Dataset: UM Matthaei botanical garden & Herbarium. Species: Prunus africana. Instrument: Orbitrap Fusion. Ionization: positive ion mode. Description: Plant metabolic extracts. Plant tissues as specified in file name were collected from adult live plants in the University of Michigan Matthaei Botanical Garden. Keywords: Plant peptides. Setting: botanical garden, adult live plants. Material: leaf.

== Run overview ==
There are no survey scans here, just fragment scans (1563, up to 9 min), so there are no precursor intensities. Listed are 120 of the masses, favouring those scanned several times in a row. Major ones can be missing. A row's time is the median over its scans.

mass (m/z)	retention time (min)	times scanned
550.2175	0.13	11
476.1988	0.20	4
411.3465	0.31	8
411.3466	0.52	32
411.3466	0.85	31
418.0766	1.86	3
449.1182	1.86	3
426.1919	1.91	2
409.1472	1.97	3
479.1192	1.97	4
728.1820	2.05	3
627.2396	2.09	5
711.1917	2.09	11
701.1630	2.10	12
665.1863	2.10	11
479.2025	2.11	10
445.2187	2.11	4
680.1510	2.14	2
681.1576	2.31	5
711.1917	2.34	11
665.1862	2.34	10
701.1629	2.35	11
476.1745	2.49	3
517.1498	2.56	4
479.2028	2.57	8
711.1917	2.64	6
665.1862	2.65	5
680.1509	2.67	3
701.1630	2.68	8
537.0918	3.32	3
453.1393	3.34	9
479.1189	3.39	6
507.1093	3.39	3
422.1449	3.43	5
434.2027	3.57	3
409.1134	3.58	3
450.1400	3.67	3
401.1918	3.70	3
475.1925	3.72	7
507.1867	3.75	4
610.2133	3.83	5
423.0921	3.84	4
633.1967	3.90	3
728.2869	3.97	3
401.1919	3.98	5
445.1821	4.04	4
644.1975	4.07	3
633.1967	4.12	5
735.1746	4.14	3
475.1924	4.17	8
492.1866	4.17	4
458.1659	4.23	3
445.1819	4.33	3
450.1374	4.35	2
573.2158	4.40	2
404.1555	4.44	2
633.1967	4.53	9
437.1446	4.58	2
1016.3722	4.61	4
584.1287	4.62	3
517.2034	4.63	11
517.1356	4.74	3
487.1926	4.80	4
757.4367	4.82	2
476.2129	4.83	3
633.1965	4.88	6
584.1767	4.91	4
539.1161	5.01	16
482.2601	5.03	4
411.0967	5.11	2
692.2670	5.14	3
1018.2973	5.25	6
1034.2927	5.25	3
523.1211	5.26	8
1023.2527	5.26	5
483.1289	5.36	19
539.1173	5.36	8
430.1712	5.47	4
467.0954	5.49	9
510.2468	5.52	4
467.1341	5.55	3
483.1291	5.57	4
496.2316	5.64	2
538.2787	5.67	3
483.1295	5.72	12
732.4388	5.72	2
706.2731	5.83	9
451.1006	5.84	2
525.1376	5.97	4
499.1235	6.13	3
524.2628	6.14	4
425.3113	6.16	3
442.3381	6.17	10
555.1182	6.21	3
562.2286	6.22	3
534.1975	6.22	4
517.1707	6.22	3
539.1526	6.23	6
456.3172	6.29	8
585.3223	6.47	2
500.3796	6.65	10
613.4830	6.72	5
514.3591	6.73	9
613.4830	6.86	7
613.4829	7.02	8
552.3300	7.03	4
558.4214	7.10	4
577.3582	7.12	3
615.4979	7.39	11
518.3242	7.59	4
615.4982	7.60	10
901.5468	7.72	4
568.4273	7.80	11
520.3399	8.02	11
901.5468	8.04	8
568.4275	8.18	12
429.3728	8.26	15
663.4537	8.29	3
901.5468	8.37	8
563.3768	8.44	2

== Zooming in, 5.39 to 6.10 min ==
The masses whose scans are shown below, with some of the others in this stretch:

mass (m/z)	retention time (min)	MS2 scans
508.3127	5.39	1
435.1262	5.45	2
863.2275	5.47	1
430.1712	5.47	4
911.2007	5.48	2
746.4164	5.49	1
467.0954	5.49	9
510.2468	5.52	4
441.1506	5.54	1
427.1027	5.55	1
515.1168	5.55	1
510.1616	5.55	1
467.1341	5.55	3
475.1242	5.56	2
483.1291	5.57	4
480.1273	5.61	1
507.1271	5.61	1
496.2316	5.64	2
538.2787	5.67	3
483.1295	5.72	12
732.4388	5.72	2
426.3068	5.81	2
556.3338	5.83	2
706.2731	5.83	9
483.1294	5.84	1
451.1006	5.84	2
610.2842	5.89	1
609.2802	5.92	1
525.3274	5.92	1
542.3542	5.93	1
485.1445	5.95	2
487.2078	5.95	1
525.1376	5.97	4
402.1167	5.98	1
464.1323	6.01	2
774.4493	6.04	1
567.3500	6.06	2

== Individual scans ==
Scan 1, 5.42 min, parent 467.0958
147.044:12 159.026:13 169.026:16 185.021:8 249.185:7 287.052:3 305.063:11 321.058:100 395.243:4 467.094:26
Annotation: Likely formula C22H20O10 ([M+Na]+, ion C22H20NaO10+).

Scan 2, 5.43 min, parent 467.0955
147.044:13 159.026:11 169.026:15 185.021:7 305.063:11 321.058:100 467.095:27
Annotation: Likely formula C22H20O10 ([M+Na]+, ion C22H20NaO10+). (p = 0.99).
Fragment ions:
  467.095 = precursor
  321.058 = C13H14NaO8+
  305.063 = C13H14NaO7+
  185.021 = C9H6NaO3+
  169.026 = C9H6NaO2+
  159.026 = C4H8NaO5+
  147.044 = C9H7O2+
Possible structures for C22H20O10 [M+Na]+ (probability):
  O=C(C=Cc1ccc(O)c(O)c1)OCC(O)C(OC(=O)C=Cc1ccc(O)cc1)C(=O)O (in silico) (0.18)
  other (0.82)

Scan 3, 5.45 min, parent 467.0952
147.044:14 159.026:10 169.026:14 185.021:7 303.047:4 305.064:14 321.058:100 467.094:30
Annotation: Likely formula C22H20O10 ([M+Na]+, ion C22H20NaO10+). (p = 0.99).
Fragment ions:
  467.094 = precursor
  321.058 = C13H14NaO8+
  305.064 = C13H14NaO7+
  185.021 = C9H6NaO3+
  169.026 = C9H6NaO2+
  159.026 = C4H8NaO5+
  147.044 = C9H7O2+
Possible structures for C22H20O10 [M+Na]+ (probability):
  O=C(C=Cc1ccc(O)c(O)c1)OCC(O)C(OC(=O)C=Cc1ccc(O)cc1)C(=O)O (in silico) (0.18)
  other (0.82)

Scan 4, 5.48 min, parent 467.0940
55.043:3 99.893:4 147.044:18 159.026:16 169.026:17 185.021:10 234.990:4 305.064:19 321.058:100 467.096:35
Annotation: Likely formula C22H20O10 ([M+Na]+, ion C22H20NaO10+). (p = 0.99).
Fragment ions:
  467.096 = precursor
  321.058 = C13H14NaO8+
  305.064 = C13H14NaO7+
  185.021 = C9H6NaO3+
  169.026 = C9H6NaO2+
  159.026 = C4H8NaO5+
  147.044 = C9H7O2+
Possible structures for C22H20O10 [M+Na]+ (probability):
  O=C(C=Cc1ccc(O)c(O)c1)OCC(O)C(OC(=O)C=Cc1ccc(O)cc1)C(=O)O (in silico) (0.18)
  other (0.82)

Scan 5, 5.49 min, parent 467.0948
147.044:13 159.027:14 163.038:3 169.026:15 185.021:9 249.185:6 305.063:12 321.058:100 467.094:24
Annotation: Likely formula C22H20O10 ([M+Na]+, ion C22H20NaO10+). (p = 0.99).
Fragment ions:
  467.094 = precursor
  321.058 = C13H14NaO8+
  305.063 = C13H14NaO7+
  185.021 = C9H6NaO3+
  169.026 = C9H6NaO2+
  159.027 = C4H8NaO5+
  147.044 = C9H7O2+
Possible structures for C22H20O10 [M+Na]+ (probability):
  O=C(C=Cc1ccc(O)c(O)c1)OCC(O)C(OC(=O)C=Cc1ccc(O)cc1)C(=O)O (in silico) (0.18)
  other (0.82)

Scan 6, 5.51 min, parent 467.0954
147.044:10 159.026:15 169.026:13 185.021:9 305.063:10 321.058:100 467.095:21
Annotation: Likely formula C22H20O10 ([M+Na]+, ion C22H20NaO10+). (p = 0.99). Class: Cinnamic acids and derivatives.
Fragment ions:
  467.095 = precursor
  321.058 = C13H14NaO8+
  305.063 = C13H14NaO7+
  185.021 = C9H6NaO3+
  169.026 = C9H6NaO2+
  159.026 = C4H8NaO5+
  147.044 = C9H7O2+
Possible structures for C22H20O10 [M+Na]+ (probability):
  O=C(C=Cc1ccc(O)c(O)c1)OCC(O)C(OC(=O)C=Cc1ccc(O)cc1)C(=O)O (in silico) (0.18)
  other (0.82)

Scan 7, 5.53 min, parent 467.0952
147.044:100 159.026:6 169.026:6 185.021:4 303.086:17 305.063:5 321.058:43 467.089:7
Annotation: Likely formula C22H20O10 ([M+Na]+, ion C22H20NaO10+). (p = 0.98).
Fragment ions:
  321.058 = C13H14NaO8+
  305.063 = C13H14NaO7+
  303.086 = C16H15O6+
  185.021 = C9H6NaO3+
  169.026 = C9H6NaO2+
  159.026 = C4H8NaO5+
  147.044 = C9H7O2+
Possible structures for C22H20O10 [M+Na]+ (probability):
  O=C(C=Cc1ccc(O)c(O)c1)OCC(O)C(OC(=O)C=Cc1ccc(O)cc1)C(=O)O (in silico) (0.18)
  other (0.82)

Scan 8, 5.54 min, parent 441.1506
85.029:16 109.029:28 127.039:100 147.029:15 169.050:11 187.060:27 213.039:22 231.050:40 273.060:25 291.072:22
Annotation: Likely formula C19H21NO10 ([M+NH4]+, ion C19H25N2O10+). (p = 0.82).
Fragment ions:
  291.072 = C11H15O9+
  273.060 = C11H13O8+
  231.050 = C9H11O7+
  213.039 = C9H9O6+
  187.060 = C8H11O5+
  169.050 = C8H9O4+
  147.029 = C5H7O5+
  127.039 = C6H7O3+
  109.029 = C6H5O2+
  85.029 = C4H5O2+

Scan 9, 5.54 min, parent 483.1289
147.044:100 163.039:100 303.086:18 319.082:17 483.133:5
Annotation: Composition C25H23O10+; not identified further. (p = 1.00).
Fragment ions:
  483.133 = precursor
  319.082 = C16H15O7+
  303.086 = C16H15O6+
  163.039 = C9H7O3+
  147.044 = C9H7O2+

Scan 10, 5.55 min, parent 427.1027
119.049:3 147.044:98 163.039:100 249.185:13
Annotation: Ion formula probably C22H19O9+. (p = 0.71).
Fragment ions:
  163.039 = C9H7O3+
  147.044 = C9H7O2+

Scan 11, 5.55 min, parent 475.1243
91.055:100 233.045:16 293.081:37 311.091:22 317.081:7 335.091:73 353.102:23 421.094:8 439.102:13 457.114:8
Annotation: Ion formula probably C23H23O11+. (p = 0.83).
Fragment ions:
  457.114 = C23H21O10+ (loss of H2O)
  421.094 = C23H17O8+ (loss of 3 H2O)
  353.102 = C20H17O6+
  335.091 = C20H15O5+
  317.081 = C20H13O4+
  311.091 = C18H15O5+
  293.081 = C18H13O4+
  233.045 = C12H9O5+
  91.055 = C7H7+

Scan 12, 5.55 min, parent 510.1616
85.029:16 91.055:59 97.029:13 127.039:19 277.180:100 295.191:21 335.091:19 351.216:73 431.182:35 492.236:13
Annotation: Likely formula C23H24O12 ([M+NH4]+, ion C23H28NO12+). A better scan would help confirm this. (p = 0.72).
Fragment ions:
  277.180 = C17H25O3+
  127.039 = C6H7O3+
  97.029 = C5H5O2+
  91.055 = C7H7+
  85.029 = C4H5O2+

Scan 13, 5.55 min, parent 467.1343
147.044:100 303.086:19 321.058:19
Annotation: Ion formula probably C25H23O9+. (p = 0.87).
Fragment ions:
  303.086 = C16H15O6+
  147.044 = C9H7O2+

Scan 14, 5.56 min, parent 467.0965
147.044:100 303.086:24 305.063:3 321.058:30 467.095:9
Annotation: Likely formula C22H20O10 ([M+Na]+, ion C22H20NaO10+). (p = 0.98). Class: Cinnamic acids and derivatives.
Fragment ions:
  467.095 = precursor
  321.058 = C13H14NaO8+
  303.086 = C16H15O6+
  147.044 = C9H7O2+
Possible structures for C22H20O10 [M+Na]+ (probability):
  O=C(C=Cc1ccc(O)c(O)c1)OCC(O)C(OC(=O)C=Cc1ccc(O)cc1)C(=O)O (in silico) (0.18)
  other (0.82)

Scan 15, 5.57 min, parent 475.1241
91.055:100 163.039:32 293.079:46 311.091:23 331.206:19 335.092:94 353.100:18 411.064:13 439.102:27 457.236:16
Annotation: Elutes with scan 12, and together they fit one molecule, C23H24O12, as [M+NH4]+ there and [M+H-H2O]+ here. So this ion is probably C23H23O11+.
Fragment ions:
  335.092 = C20H15O5+
  311.091 = C18H15O5+
  163.039 = C9H7O3+
  91.055 = C7H7+

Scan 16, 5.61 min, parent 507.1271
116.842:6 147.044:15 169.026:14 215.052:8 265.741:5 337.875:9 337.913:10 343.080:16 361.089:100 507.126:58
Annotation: Ion formula probably C25H24NaO10+. (p = 0.59).
Fragment ions:
  507.126 = precursor
  361.089 = C16H18NaO8+
  343.080 = C16H16NaO7+
  169.026 = C9H6NaO2+
  147.044 = C9H7O2+

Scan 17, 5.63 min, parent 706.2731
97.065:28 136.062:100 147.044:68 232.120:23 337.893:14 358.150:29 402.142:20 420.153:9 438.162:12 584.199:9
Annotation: Ion formula probably C35H40N5O11+. Another ion of the same compound would help confirm this. (p = 0.54).
Fragment ions:
  584.199 = C27H30N5O10+
  438.162 = C18H24N5O8+
  402.142 = C18H20N5O6+
  358.150 = C16H24NO8+
  232.120 = C11H14N5O+
  147.044 = C9H7O2+
  136.062 = C5H6N5+
  97.065 = C6H9O+

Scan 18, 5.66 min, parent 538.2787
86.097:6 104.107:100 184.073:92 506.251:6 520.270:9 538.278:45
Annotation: Tentative formulas, best first: C24H45NO10P+ 0.60; C29H41NNaO7+ 0.17. Top candidate: [M+H]+ of C24H44NO10P. Assuming C24H45NO10P+: assigned product ions: 520.270 C24H43NO9P+, 506.251 C23H41NO9P+, 184.073 C5H15NO4P+, 104.107 C5H14NO+, 86.097 C5H12N+.

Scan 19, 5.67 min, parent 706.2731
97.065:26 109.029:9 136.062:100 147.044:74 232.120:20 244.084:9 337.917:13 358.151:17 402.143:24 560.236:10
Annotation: Small ions: 136.062 C5H6N5+, 97.065 C6H9O+.

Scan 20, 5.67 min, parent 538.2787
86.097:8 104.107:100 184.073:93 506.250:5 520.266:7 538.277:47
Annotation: Tentative formulas, best first: C31H40NO7+ 0.49. Small ions: 104.107 C5H14NO+, 86.097 C5H12N+.

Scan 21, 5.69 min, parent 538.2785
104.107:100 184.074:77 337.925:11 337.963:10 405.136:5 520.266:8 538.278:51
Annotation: Tentative formulas, best first: C29H41NNaO7+ 0.18. Small ions: 104.107 C5H14NO+.

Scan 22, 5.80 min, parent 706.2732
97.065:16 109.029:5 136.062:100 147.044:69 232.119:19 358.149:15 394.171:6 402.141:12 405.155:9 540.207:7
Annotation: Small ions: 136.062 C5H6N5+, 97.065 C6H9O+.

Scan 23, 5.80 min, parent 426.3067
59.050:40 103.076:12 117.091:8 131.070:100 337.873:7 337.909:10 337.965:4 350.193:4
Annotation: Ion formula probably C20H44NO8+. (p = 0.67).
Fragment ions:
  131.070 = C6H11O3+
  117.091 = C6H13O2+
  103.076 = C5H11O2+
  59.050 = C3H7O+

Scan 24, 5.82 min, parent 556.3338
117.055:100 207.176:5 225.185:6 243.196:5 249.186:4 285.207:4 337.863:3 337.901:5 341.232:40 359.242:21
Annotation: Ion formula probably C25H50NO12+. Another ion of the same compound would help confirm this. (p = 0.55).
Fragment ions:
  249.186 = C16H25O2+
  243.196 = C14H27O3+
  225.185 = C14H25O2+
  207.176 = C14H23O+
  117.055 = C5H9O3+

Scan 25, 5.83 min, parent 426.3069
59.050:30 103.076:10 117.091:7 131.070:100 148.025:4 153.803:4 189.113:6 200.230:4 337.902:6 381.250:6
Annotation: Ion formula probably C20H44NO8+. (p = 0.67).
Fragment ions:
  381.250 = C18H37O8+ (loss of C2H7N)
  189.113 = C9H17O4+
  131.070 = C6H11O3+
  117.091 = C6H13O2+
  103.076 = C5H11O2+
  59.050 = C3H7O+

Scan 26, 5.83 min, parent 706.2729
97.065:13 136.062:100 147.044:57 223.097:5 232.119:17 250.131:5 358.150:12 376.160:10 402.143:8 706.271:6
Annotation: Small ions: 136.062 C5H6N5+, 97.065 C6H9O+.

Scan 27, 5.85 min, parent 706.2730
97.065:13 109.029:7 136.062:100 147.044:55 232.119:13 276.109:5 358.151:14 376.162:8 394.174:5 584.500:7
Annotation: Small ions: 136.062 C5H6N5+, 109.029 C6H5O2+, 97.065 C6H9O+.

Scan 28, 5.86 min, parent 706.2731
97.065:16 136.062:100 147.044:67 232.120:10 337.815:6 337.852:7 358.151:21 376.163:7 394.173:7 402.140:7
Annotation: Small ions: 136.062 C5H6N5+, 97.065 C6H9O+.

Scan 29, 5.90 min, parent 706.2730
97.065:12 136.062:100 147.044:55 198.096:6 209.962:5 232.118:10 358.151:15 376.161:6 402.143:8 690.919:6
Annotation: Small ions: 136.062 C5H6N5+, 97.065 C6H9O+.

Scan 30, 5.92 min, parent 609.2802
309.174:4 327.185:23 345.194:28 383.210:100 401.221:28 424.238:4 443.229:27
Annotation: [M+H]+ of C33H40N2O9; best candidate, uncertain: Reserpine, COC(=O)C1C2CC3c4[nH]c5cc(OC)ccc5c4CCN3CC2CC(OC(=O)c2cc(OC)c(OC)c(OC)c2)C1OC. A better scan would help confirm this. (p = 0.60).
Fragment ions:
  443.229 = C22H35O9+
  401.221 = C23H31NO5+•
  383.210 = C23H29NO4+•
  345.194 = C20H27NO4+•
  327.185 = C20H25NO3+•
Possible structures for C33H40N2O9 [M+H]+ (probability):
  Reserpine, COC(=O)C1C2CC3c4[nH]c5cc(OC)ccc5c4CCN3CC2CC(OC(=O)c2cc(OC)c(OC)c(OC)c2)C1OC (0.60)
  Methoserpidine, COC(=O)C1C2CC3c4[nH]c5ccc(OC)cc5c4CCN3CC2CC(OC(=O)c2cc(OC)c(OC)c(OC)c2)C1OC (0.05)
  other (0.35)

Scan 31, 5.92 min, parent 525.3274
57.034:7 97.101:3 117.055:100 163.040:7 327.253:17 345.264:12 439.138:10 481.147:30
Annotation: Ion formula probably C25H49O11+. (p = 0.55).
Fragment ions:
  345.264 = C19H37O5+
  327.253 = C19H35O4+
  163.040 = C9H7O3+
  117.055 = C5H9O3+
  57.034 = C3H5O+
Possible structures for C25H48O11 [M+H]+ (probability):
  CCCCCCCCCCCCCOC(O)C(O)=C(O)C(CCO)OC1OC(CO)C(O)C(O)C1O (0.10)
  CCCCCCCCCCCCCOC1OC(CO)C(OC2OC(CO)C(O)C(O)C2O)C(O)C1O (0.04)
  other (0.86)

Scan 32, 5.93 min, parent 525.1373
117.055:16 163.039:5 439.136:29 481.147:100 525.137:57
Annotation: Likely formula C25H26O11 ([M+Na]+, ion C25H26NaO11+). (p = 0.94).
Fragment ions:
  525.137 = precursor
  481.147 = C24H26NaO9+ (loss of CO2)
  163.039 = C9H7O3+
  117.055 = C5H9O3+

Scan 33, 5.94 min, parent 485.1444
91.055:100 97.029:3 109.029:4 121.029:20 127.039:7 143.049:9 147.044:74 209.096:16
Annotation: Ion formula probably C25H25O10+. Another ion of the same compound would help confirm this. (p = 0.73).
Fragment ions:
  209.096 = C15H13O+
  147.044 = C9H7O2+
  143.049 = C10H7O+
  127.039 = C6H7O3+
  121.029 = C7H5O2+
  109.029 = C6H5O2+
  91.055 = C7H7+

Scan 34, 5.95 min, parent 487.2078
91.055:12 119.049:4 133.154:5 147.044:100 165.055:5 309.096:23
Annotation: Ion formula probably C25H31N2O8+. Another ion of the same compound would help confirm this. (p = 0.61).
Fragment ions:
  165.055 = C9H9O3+
  147.044 = C9H7O2+
  119.049 = C8H7O+
  91.055 = C7H7+

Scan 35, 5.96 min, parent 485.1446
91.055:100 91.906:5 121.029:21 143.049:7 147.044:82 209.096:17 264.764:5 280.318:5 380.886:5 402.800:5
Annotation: Ion formula probably C25H25O10+. Another ion of the same compound would help confirm this. (p = 0.74).
Fragment ions:
  209.096 = C15H13O+
  147.044 = C9H7O2+
  143.049 = C10H7O+
  121.029 = C7H5O2+
  91.055 = C7H7+

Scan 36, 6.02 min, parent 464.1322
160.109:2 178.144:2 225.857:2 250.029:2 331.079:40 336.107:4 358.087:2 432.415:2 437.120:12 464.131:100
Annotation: Ion formula probably C23H23NNaO8+. Another ion of the same compound would help confirm this. (p = 0.65).
Fragment ions:
  464.131 = precursor
  437.120 = C22H22NaO8+ (loss of HCN)
  331.079 = C15H16NaO7+

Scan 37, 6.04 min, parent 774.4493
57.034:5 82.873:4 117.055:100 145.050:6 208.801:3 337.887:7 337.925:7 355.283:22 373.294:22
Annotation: Small ions: 145.050 C6H9O4+, 117.055 C5H9O3+.

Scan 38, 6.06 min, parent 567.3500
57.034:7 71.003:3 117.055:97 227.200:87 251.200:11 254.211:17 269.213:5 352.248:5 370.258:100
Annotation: Small ions: 117.055 C5H9O3+.

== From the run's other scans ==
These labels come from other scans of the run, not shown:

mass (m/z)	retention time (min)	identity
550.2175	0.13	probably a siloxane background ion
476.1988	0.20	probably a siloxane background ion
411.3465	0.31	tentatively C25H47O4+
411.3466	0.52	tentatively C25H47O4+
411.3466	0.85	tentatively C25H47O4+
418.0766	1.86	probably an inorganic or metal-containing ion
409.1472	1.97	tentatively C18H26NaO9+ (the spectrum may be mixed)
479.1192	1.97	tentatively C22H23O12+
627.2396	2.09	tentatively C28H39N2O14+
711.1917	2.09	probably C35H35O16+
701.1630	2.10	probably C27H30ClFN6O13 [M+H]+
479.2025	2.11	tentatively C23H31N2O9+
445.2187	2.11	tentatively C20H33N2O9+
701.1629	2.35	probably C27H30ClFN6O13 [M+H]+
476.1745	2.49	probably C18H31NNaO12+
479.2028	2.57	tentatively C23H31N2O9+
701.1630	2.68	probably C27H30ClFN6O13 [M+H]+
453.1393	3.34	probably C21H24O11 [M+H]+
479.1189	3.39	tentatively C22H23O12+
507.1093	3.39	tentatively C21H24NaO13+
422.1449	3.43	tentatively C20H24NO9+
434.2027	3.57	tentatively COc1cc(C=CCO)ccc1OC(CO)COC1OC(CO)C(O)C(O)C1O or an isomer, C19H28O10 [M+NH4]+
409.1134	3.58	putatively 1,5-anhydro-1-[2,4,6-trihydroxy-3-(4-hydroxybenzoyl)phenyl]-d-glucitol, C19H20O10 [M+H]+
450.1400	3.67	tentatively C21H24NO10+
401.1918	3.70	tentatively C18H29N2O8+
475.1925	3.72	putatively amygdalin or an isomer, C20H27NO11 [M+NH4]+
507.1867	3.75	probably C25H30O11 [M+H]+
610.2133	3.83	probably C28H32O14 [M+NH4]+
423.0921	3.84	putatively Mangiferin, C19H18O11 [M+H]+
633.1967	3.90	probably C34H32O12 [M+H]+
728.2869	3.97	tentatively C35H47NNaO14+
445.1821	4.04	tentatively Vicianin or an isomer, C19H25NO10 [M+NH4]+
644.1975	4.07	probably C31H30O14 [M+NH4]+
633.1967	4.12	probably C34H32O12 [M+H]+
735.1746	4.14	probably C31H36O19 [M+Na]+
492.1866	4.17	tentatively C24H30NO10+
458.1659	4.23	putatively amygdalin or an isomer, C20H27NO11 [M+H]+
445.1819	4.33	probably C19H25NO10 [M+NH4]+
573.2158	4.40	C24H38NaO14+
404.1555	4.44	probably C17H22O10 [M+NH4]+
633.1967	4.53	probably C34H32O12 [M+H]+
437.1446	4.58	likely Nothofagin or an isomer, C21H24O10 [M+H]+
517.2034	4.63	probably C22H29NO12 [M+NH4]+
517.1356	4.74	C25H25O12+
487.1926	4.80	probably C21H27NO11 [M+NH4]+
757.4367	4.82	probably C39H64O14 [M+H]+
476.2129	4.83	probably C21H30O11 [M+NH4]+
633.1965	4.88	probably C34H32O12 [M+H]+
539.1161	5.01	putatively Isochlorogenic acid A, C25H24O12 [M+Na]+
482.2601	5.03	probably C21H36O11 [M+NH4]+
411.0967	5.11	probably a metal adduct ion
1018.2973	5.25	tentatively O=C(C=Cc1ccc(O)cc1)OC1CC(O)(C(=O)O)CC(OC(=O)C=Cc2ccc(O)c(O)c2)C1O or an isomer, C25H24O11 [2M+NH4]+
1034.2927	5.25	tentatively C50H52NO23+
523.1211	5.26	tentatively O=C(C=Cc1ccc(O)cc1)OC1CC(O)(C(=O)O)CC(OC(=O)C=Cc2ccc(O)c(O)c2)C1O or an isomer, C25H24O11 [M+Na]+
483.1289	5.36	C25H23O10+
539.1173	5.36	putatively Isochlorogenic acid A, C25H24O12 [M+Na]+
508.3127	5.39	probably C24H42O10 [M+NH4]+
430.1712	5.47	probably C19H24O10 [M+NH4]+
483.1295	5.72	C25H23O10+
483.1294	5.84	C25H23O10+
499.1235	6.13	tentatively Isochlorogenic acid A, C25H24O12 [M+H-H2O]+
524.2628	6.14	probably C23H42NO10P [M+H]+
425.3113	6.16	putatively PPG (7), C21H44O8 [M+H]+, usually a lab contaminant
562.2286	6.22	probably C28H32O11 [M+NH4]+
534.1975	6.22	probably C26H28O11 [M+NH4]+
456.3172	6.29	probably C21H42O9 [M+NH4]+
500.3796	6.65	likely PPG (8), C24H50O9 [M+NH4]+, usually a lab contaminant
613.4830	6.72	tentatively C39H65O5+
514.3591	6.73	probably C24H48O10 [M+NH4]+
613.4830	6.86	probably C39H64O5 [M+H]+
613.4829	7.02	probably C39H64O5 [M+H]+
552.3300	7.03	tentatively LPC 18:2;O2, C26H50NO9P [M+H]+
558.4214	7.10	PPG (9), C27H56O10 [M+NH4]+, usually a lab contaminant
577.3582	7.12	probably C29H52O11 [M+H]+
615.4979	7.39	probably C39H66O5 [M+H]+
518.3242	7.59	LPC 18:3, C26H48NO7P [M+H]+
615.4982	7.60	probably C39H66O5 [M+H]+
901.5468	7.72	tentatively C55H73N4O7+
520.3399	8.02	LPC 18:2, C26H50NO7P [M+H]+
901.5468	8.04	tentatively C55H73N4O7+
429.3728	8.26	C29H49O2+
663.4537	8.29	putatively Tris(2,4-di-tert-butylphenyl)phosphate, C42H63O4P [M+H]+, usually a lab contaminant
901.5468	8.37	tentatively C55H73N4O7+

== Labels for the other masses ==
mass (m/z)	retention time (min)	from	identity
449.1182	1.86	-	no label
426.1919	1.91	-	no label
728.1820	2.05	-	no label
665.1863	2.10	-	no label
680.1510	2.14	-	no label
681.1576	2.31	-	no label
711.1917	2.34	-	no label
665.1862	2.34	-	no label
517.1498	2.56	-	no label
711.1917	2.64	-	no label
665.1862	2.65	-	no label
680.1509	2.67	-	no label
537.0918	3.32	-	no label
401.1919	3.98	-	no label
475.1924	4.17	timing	probably [M+NH4]+ of the molecule that gives 458.1659 (putatively amygdalin or an isomer)
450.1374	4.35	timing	probably [M+Na]+ of the molecule that gives 445.1819 (C19H25NO10)
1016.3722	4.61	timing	probably [2M+NH4]+ of the molecule that gives 517.2034 (C22H29NO12)
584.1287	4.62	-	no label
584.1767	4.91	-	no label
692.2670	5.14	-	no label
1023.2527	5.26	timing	probably [2M+Na]+ of the molecule that gives 523.1211 (C25H24O11)
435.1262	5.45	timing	probably [M+Na]+ of the molecule that gives 430.1712 (C19H24O10)
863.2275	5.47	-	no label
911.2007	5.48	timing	probably [2M+Na]+ of the molecule that gives 467.0954 (C22H20O10)
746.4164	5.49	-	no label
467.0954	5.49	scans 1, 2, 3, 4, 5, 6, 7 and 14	probably C22H20O10 [M+Na]+
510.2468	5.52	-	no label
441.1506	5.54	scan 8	probably C19H21NO10 [M+NH4]+
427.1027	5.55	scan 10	tentatively C22H19O9+
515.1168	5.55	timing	probably [M+Na]+ of the molecule that gives 510.1616 (C23H24O12)
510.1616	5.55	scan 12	probably C23H24O12 [M+NH4]+
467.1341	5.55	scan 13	tentatively C25H23O9+
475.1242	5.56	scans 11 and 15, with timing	probably [M+H-H2O]+ of the molecule that gives 510.1616 (C23H24O12)
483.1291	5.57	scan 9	C25H23O10+
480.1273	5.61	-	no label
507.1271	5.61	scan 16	tentatively C25H24NaO10+
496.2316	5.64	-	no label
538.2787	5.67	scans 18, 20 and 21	no label
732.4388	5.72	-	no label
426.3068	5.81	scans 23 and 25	tentatively C20H44NO8+
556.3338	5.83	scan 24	tentatively C25H50NO12+
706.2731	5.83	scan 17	tentatively C35H40N5O11+
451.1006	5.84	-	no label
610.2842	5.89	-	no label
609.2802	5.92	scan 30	tentatively Reserpine, C33H40N2O9 [M+H]+, often an added standard
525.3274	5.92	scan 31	tentatively C25H49O11+
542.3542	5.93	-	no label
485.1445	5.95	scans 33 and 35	tentatively C25H25O10+
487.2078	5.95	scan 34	tentatively C25H31N2O8+
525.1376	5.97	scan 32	probably C25H26O11 [M+Na]+
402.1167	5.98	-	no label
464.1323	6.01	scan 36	tentatively C23H23NNaO8+
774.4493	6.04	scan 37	no label
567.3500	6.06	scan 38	no label
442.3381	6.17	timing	probably [M+NH4]+ of the molecule that gives 425.3113 (putatively PPG (7)), usually a lab contaminant
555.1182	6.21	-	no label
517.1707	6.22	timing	probably [M+H]+ of the molecule that gives 534.1975 (C26H28O11)
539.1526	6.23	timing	probably [M+Na]+ of the molecule that gives 534.1975 (C26H28O11)
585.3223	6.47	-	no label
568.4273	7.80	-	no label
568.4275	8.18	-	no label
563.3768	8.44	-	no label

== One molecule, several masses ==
- At 4.23 min, 2 masses probably come from one molecule, putatively amygdalin or an isomer (C20H27NO11): 458.1659 [M+H]+ and 475.1924 [M+NH4]+.
- At 4.33 min, 2 masses probably come from one molecule, C19H25NO10: 445.1819 [M+NH4]+ and 450.1374 [M+Na]+.
- At 4.63 min, 2 masses probably come from one molecule, C22H29NO12: 517.2034 [M+NH4]+ and 1016.3722 [2M+NH4]+.
- At 5.26 min, 2 masses probably come from one molecule, tentatively O=C(C=Cc1ccc(O)cc1)OC1CC(O)(C(=O)O)CC(OC(=O)C=Cc2ccc(O)c(O)c2)C1O or an isomer (C25H24O11): 523.1211 [M+Na]+ and 1023.2527 [2M+Na]+.
- At 5.47 min, 2 masses probably come from one molecule, C19H24O10: 430.1712 [M+NH4]+ and 435.1262 [M+Na]+.
- At 5.49 min, 2 masses probably come from one molecule, C22H20O10: 467.0954 [M+Na]+ and 911.2007 [2M+Na]+.
- At 5.55 min, 3 masses probably come from one molecule, C23H24O12: 510.1616 [M+NH4]+, 515.1168 [M+Na]+ and 475.1242 [M+H-H2O]+.
- At 6.16 min, 2 masses probably come from one molecule, putatively PPG (7) (C21H44O8), usually a lab contaminant: 425.3113 [M+H]+ and 442.3381 [M+NH4]+.
- At 6.22 min, 3 masses probably come from one molecule, C26H28O11: 534.1975 [M+NH4]+, 517.1707 [M+H]+ and 539.1526 [M+Na]+.